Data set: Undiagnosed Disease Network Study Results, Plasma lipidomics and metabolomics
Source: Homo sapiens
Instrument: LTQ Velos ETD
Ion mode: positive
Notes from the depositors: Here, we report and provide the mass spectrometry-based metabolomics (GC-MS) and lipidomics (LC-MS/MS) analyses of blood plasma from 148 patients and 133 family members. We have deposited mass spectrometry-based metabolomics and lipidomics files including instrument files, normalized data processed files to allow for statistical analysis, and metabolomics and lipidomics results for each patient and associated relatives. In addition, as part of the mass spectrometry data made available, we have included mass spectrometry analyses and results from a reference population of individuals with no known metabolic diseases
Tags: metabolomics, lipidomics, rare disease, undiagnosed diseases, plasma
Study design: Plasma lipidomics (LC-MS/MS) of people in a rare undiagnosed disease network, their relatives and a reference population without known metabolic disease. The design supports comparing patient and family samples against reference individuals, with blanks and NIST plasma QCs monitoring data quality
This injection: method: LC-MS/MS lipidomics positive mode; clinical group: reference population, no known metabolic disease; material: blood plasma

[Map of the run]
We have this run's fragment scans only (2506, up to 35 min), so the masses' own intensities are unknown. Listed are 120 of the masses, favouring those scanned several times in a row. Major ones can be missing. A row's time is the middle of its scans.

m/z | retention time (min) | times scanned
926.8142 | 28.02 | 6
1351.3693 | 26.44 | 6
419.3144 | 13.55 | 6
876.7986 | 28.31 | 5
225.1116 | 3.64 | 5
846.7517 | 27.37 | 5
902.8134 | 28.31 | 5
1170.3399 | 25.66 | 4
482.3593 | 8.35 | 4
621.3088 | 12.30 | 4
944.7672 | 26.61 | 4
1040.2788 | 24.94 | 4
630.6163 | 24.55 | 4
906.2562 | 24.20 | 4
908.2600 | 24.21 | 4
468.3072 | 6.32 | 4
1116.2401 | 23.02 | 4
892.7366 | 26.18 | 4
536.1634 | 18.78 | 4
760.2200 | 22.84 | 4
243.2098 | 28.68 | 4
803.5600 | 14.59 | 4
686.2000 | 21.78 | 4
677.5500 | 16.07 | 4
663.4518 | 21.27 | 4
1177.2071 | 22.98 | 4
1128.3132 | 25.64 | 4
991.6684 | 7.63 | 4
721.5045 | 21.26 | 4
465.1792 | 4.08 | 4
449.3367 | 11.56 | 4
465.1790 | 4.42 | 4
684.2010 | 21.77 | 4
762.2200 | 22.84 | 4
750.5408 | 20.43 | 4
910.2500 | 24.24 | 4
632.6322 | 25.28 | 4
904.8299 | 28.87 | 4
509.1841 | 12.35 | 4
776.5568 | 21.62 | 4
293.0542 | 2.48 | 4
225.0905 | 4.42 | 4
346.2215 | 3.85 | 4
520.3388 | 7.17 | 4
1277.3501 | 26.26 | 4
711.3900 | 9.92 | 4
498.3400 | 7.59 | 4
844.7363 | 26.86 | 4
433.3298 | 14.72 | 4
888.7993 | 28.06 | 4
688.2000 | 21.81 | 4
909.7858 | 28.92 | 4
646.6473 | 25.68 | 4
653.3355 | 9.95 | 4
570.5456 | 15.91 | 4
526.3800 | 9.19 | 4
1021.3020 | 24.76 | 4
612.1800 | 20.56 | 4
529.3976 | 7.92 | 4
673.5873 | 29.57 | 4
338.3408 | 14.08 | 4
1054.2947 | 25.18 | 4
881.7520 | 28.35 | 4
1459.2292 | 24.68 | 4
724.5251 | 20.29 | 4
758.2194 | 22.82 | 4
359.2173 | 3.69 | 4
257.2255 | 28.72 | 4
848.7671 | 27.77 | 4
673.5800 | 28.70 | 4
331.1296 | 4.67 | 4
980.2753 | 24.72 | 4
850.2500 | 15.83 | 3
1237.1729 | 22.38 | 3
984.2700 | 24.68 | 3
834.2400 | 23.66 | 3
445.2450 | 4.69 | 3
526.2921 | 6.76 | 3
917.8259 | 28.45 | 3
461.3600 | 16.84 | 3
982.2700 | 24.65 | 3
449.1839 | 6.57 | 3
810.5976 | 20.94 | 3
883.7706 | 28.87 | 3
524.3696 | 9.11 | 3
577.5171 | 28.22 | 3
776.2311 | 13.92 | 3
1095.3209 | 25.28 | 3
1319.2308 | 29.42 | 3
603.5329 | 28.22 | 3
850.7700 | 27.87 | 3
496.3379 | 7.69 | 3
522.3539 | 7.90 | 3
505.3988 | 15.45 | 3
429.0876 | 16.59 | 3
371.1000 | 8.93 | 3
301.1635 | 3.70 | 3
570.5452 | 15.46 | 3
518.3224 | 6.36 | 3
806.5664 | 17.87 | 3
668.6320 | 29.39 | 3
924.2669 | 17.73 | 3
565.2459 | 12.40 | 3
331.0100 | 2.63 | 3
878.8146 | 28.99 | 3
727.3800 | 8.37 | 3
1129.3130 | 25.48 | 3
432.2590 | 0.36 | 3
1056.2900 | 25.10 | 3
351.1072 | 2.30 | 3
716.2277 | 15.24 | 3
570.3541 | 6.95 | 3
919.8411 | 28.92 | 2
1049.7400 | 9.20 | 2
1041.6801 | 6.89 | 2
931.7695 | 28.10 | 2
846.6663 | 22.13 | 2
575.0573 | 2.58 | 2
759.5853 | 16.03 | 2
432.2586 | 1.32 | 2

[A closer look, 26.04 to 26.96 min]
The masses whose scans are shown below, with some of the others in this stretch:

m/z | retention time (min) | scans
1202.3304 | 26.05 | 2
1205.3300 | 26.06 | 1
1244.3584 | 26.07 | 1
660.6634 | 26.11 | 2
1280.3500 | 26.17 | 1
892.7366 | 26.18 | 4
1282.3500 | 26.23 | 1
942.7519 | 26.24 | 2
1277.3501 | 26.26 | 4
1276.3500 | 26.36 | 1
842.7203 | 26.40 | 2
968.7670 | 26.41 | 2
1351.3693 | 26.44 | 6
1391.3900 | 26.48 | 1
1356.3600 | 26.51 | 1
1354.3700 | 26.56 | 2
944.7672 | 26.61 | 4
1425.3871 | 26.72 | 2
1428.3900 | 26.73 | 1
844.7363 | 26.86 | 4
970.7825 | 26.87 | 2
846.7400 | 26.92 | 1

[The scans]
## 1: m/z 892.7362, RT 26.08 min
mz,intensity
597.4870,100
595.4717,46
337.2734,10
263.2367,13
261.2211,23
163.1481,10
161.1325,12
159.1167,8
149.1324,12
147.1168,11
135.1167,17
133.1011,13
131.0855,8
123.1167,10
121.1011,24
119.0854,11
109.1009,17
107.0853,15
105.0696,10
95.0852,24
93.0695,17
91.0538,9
Level 3: TG 54:8 | C57H94O6 | [M+NH4]+.
Peak assignments: 91.0538 = C7H7+ | 93.0695 = C7H9+ | 95.0852 = C7H11+ | 105.0696 = C8H9+ | 107.0853 = C8H11+ | 109.1009 = C8H13+ | 119.0854 = C9H11+ | 121.1011 = C9H13+ | 123.1167 = C9H15+ | 131.0855 = C10H11+ | 133.1011 = C10H13+ | 135.1167 = C10H15+ | 147.1168 = C11H15+ | 149.1324 = C11H17+ | 159.1167 = C12H15+ | 161.1325 = C12H17+ | 163.1481 = C12H19+ | 261.2211 = C18H29O+ | 263.2367 = C18H31O+ | 337.2734 = C21H37O3+ | 595.4717 = C39H63O4+ | 597.4870 = C39H65O4+

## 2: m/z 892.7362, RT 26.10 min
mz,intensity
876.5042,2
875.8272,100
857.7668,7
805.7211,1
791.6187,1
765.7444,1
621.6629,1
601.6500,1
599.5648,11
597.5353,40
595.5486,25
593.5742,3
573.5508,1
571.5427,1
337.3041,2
Ion formula probably C57H98NO6+. Much of the strong signal is not assigned to this ion.

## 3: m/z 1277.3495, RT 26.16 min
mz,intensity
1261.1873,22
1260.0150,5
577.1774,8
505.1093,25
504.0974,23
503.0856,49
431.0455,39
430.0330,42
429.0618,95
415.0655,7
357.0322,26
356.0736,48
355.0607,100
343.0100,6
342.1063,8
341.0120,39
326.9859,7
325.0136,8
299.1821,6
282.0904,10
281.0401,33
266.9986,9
Likely siloxane background ion. A better scan would help confirm this.

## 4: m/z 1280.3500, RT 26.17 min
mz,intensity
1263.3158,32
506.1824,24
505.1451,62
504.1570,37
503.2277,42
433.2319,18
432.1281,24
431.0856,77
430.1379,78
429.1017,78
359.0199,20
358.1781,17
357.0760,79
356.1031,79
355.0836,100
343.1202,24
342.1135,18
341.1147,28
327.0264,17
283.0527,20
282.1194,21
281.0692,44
Likely siloxane background ion. A better scan would help confirm this.

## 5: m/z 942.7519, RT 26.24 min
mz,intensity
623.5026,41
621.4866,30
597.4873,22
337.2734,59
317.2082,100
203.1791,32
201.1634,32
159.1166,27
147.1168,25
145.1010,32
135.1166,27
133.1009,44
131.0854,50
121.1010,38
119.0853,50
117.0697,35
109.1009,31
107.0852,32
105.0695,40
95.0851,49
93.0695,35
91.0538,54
triacylglycerol; TG 58:11; C61H96O6; [M+NH4]+.
Peak assignments: 91.0538 = C7H7+ | 93.0695 = C7H9+ | 95.0851 = C7H11+ | 105.0695 = C8H9+ | 107.0852 = C8H11+ | 109.1009 = C8H13+ | 117.0697 = C9H9+ | 119.0853 = C9H11+ | 121.1010 = C9H13+ | 131.0854 = C10H11+ | 133.1009 = C10H13+ | 135.1166 = C10H15+ | 145.1010 = C11H13+ | 147.1168 = C11H15+ | 159.1166 = C12H15+ | 201.1634 = C15H21+ | 203.1791 = C15H23+ | 337.2734 = C21H37O3+ | 597.4873 = C39H65O4+ | 621.4866 = C41H65O4+ | 623.5026 = C41H67O4+

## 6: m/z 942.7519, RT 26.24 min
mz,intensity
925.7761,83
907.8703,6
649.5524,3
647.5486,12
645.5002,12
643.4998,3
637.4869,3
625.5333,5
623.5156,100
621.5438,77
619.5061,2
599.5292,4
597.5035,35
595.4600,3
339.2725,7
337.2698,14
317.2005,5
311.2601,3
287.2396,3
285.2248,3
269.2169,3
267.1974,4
Ion formula probably C61H100NO6+.
Peak assignments: 597.5035 = C43H65O+ | 621.5438 = C39H73O5+ | 623.5156 = C45H67O+ | 625.5333 = C45H69O+ | 647.5486 = C40H73NO5+•

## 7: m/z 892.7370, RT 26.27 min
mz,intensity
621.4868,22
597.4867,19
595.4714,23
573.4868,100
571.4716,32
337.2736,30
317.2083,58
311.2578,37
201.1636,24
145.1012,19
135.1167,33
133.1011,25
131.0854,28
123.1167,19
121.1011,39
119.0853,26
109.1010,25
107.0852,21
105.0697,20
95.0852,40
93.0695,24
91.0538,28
triacylglycerol; TG 54:8; C57H94O6; [M+NH4]+. Only the total of carbons and double bonds is known.
Peak assignments: 91.0538 = C7H7+ | 93.0695 = C7H9+ | 95.0852 = C7H11+ | 105.0697 = C8H9+ | 107.0852 = C8H11+ | 109.1010 = C8H13+ | 119.0853 = C9H11+ | 121.1011 = C9H13+ | 123.1167 = C9H15+ | 131.0854 = C10H11+ | 133.1011 = C10H13+ | 135.1167 = C10H15+ | 145.1012 = C11H13+ | 201.1636 = C15H21+ | 311.2578 = C19H35O3+ | 337.2736 = C21H37O3+ | 571.4716 = C37H63O4+ | 573.4868 = C37H65O4+ | 595.4714 = C39H63O4+ | 597.4867 = C39H65O4+ | 621.4868 = C41H65O4+

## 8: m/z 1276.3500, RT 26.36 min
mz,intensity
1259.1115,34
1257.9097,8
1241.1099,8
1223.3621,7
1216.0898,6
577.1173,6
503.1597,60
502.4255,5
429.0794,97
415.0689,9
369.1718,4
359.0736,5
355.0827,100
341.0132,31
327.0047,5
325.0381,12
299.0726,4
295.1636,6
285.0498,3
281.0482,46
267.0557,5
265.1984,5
Likely siloxane background ion. A better scan would help confirm this.

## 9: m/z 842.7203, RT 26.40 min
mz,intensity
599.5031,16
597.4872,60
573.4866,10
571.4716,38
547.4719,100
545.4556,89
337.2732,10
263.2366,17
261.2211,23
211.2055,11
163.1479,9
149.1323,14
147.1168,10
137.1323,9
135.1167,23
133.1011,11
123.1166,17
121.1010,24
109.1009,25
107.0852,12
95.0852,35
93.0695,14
Lipid: TG 50:5 (C53H92O6, [M+NH4]+).
Peak assignments: 93.0695 = C7H9+ | 95.0852 = C7H11+ | 107.0852 = C8H11+ | 109.1009 = C8H13+ | 121.1010 = C9H13+ | 123.1166 = C9H15+ | 133.1011 = C10H13+ | 135.1167 = C10H15+ | 137.1323 = C10H17+ | 147.1168 = C11H15+ | 149.1323 = C11H17+ | 163.1479 = C12H19+ | 211.2055 = C14H27O+ | 261.2211 = C18H29O+ | 263.2366 = C18H31O+ | 337.2732 = C21H37O3+ | 545.4556 = C35H61O4+ | 547.4719 = C35H63O4+ | 571.4716 = C37H63O4+ | 573.4866 = C37H65O4+ | 597.4872 = C39H65O4+ | 599.5031 = C39H67O4+

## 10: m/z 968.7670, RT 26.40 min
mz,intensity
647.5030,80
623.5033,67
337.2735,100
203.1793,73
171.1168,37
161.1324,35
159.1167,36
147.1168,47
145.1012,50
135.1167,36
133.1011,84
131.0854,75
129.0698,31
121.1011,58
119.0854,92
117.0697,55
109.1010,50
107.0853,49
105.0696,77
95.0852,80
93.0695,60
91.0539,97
triacylglycerol; TG 60:12; C63H98O6; [M+NH4]+. Only the total of carbons and double bonds is known.
Peak assignments: 91.0539 = C7H7+ | 93.0695 = C7H9+ | 95.0852 = C7H11+ | 105.0696 = C8H9+ | 107.0853 = C8H11+ | 109.1010 = C8H13+ | 117.0697 = C9H9+ | 119.0854 = C9H11+ | 121.1011 = C9H13+ | 129.0698 = C10H9+ | 131.0854 = C10H11+ | 133.1011 = C10H13+ | 135.1167 = C10H15+ | 145.1012 = C11H13+ | 147.1168 = C11H15+ | 159.1167 = C12H15+ | 161.1324 = C12H17+ | 171.1168 = C13H15+ | 203.1793 = C15H23+ | 337.2735 = C21H37O3+ | 623.5033 = C41H67O4+ | 647.5030 = C43H67O4+

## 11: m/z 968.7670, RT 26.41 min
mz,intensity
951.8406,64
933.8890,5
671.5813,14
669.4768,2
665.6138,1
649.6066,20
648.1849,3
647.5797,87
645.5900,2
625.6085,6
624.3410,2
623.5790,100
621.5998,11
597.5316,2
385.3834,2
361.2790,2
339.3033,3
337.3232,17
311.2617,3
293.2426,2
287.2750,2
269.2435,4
Composition C63H102NO6+; not identified further. A better scan would help confirm this.

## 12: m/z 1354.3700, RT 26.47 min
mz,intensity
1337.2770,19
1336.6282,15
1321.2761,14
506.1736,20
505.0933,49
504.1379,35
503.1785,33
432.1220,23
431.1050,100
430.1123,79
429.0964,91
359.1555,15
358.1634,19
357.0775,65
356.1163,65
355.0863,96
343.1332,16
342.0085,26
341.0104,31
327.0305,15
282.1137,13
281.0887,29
Likely siloxane background ion. A better scan would help confirm this.

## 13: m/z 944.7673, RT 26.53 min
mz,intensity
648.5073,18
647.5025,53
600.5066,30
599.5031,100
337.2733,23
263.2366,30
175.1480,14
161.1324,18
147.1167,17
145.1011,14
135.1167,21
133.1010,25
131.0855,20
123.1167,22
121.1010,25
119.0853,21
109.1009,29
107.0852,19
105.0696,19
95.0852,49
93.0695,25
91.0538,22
[M+NH4]+ of TG 58:10, C61H98O6 (rule-based lipid annotation). Only the total of carbons and double bonds is known.
Peak assignments: 91.0538 = C7H7+ | 93.0695 = C7H9+ | 95.0852 = C7H11+ | 105.0696 = C8H9+ | 107.0852 = C8H11+ | 109.1009 = C8H13+ | 119.0853 = C9H11+ | 121.1010 = C9H13+ | 123.1167 = C9H15+ | 131.0855 = C10H11+ | 133.1010 = C10H13+ | 135.1167 = C10H15+ | 145.1011 = C11H13+ | 147.1167 = C11H15+ | 161.1324 = C12H17+ | 175.1480 = C13H19+ | 263.2366 = C18H31O+ | 337.2733 = C21H37O3+ | 599.5031 = C39H67O4+ | 647.5025 = C43H67O4+

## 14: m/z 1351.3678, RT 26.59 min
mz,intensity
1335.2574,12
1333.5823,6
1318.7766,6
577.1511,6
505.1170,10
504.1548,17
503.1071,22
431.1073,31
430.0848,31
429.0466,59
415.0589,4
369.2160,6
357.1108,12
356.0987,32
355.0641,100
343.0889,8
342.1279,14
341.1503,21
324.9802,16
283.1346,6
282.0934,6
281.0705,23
Likely siloxane background ion. A better scan would help confirm this.

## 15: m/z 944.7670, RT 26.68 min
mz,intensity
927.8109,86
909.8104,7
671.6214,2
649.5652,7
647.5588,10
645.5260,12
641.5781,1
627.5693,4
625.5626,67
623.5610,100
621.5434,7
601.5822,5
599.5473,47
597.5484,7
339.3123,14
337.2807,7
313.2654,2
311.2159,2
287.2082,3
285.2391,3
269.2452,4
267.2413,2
Composition C61H102NO6+; not identified further.
Peak assignments: 621.5434 = C39H73O5+ | 623.5610 = C39H75O5+ | 647.5588 = C41H75O5+

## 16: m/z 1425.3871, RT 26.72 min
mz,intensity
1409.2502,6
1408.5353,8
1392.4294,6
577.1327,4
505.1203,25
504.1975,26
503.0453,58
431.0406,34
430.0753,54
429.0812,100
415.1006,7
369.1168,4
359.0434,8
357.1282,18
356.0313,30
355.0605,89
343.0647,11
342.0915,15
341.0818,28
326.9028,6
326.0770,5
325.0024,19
Likely siloxane background ion. A better scan would help confirm this.

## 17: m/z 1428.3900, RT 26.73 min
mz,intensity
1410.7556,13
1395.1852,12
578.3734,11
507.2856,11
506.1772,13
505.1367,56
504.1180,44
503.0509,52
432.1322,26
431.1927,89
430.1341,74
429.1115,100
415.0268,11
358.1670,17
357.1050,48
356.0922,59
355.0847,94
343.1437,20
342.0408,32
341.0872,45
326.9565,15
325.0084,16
Likely siloxane background ion. A better scan would help confirm this.

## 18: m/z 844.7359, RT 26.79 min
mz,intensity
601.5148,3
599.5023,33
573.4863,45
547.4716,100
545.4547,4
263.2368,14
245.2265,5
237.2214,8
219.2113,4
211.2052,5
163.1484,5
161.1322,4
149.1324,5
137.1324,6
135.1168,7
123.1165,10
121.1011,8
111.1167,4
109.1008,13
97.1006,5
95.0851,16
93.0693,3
[M+NH4]+ of TG 50:4, C53H94O6 (rule-based lipid annotation).
Peak assignments: 95.0851 = C7H11+ | 97.1006 = C7H13+ | 109.1008 = C8H13+ | 121.1011 = C9H13+ | 123.1165 = C9H15+ | 135.1168 = C10H15+ | 137.1324 = C10H17+ | 149.1324 = C11H17+ | 163.1484 = C12H19+ | 211.2052 = C14H27O+ | 237.2214 = C16H29O+ | 245.2265 = C18H29+ | 263.2368 = C18H31O+ | 545.4547 = C35H61O4+ | 547.4716 = C35H63O4+ | 573.4863 = C37H65O4+ | 599.5023 = C39H67O4+

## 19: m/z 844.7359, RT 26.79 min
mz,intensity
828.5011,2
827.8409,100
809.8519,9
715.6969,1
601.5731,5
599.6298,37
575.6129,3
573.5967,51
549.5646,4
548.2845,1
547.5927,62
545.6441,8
Composition C53H98NO6+; not identified further. A better scan would help confirm this.

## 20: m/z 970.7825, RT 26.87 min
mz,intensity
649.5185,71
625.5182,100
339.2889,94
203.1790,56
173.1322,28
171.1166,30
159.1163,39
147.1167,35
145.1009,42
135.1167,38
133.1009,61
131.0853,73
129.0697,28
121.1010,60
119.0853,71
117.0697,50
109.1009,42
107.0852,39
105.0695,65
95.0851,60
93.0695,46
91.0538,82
Level 3: TG 60:11 | C63H100O6 | [M+NH4]+.
Peak assignments: 91.0538 = C7H7+ | 93.0695 = C7H9+ | 95.0851 = C7H11+ | 105.0695 = C8H9+ | 107.0852 = C8H11+ | 109.1009 = C8H13+ | 117.0697 = C9H9+ | 119.0853 = C9H11+ | 121.1010 = C9H13+ | 129.0697 = C10H9+ | 131.0853 = C10H11+ | 133.1009 = C10H13+ | 135.1167 = C10H15+ | 145.1009 = C11H13+ | 147.1167 = C11H15+ | 159.1163 = C12H15+ | 171.1166 = C13H15+ | 173.1322 = C13H17+ | 203.1790 = C15H23+ | 339.2889 = C21H39O3+ | 625.5182 = C41H69O4+ | 649.5185 = C43H69O4+

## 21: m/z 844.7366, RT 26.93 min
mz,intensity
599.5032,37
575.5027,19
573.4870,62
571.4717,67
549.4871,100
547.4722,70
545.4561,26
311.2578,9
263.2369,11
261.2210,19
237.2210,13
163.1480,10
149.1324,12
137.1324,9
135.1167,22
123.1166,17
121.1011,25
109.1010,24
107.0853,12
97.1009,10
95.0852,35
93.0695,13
[M+NH4]+ of TG 50:4, C53H94O6 (rule-based lipid annotation).
Peak assignments: 93.0695 = C7H9+ | 95.0852 = C7H11+ | 97.1009 = C7H13+ | 107.0853 = C8H11+ | 109.1010 = C8H13+ | 121.1011 = C9H13+ | 123.1166 = C9H15+ | 135.1167 = C10H15+ | 137.1324 = C10H17+ | 149.1324 = C11H17+ | 163.1480 = C12H19+ | 237.2210 = C16H29O+ | 261.2210 = C18H29O+ | 263.2369 = C18H31O+ | 311.2578 = C19H35O3+ | 545.4561 = C35H61O4+ | 547.4722 = C35H63O4+ | 549.4871 = C35H65O4+ | 571.4717 = C37H63O4+ | 573.4870 = C37H65O4+ | 575.5027 = C37H67O4+ | 599.5032 = C39H67O4+

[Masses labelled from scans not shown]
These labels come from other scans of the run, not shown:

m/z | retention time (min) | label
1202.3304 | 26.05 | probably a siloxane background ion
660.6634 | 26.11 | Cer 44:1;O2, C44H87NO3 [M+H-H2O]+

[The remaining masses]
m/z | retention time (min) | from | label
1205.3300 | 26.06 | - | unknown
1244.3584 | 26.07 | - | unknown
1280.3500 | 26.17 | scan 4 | probably a siloxane background ion
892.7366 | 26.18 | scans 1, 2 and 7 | TG 54:8, C57H94O6 [M+NH4]+
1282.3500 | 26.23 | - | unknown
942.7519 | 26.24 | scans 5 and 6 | TG 58:11, C61H96O6 [M+NH4]+
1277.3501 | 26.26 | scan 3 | probably a siloxane background ion
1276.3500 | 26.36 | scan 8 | probably a siloxane background ion
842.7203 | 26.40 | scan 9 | TG 50:5, C53H92O6 [M+NH4]+
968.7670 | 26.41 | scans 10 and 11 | TG 60:12, C63H98O6 [M+NH4]+
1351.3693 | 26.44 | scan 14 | probably a siloxane background ion
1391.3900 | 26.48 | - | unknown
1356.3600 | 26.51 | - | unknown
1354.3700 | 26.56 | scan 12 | probably a siloxane background ion
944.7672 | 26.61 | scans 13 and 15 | TG 58:10, C61H98O6 [M+NH4]+
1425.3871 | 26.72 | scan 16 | probably a siloxane background ion
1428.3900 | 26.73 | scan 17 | probably a siloxane background ion
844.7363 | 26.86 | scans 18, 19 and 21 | TG 50:4, C53H94O6 [M+NH4]+
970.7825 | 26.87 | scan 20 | TG 60:11, C63H100O6 [M+NH4]+
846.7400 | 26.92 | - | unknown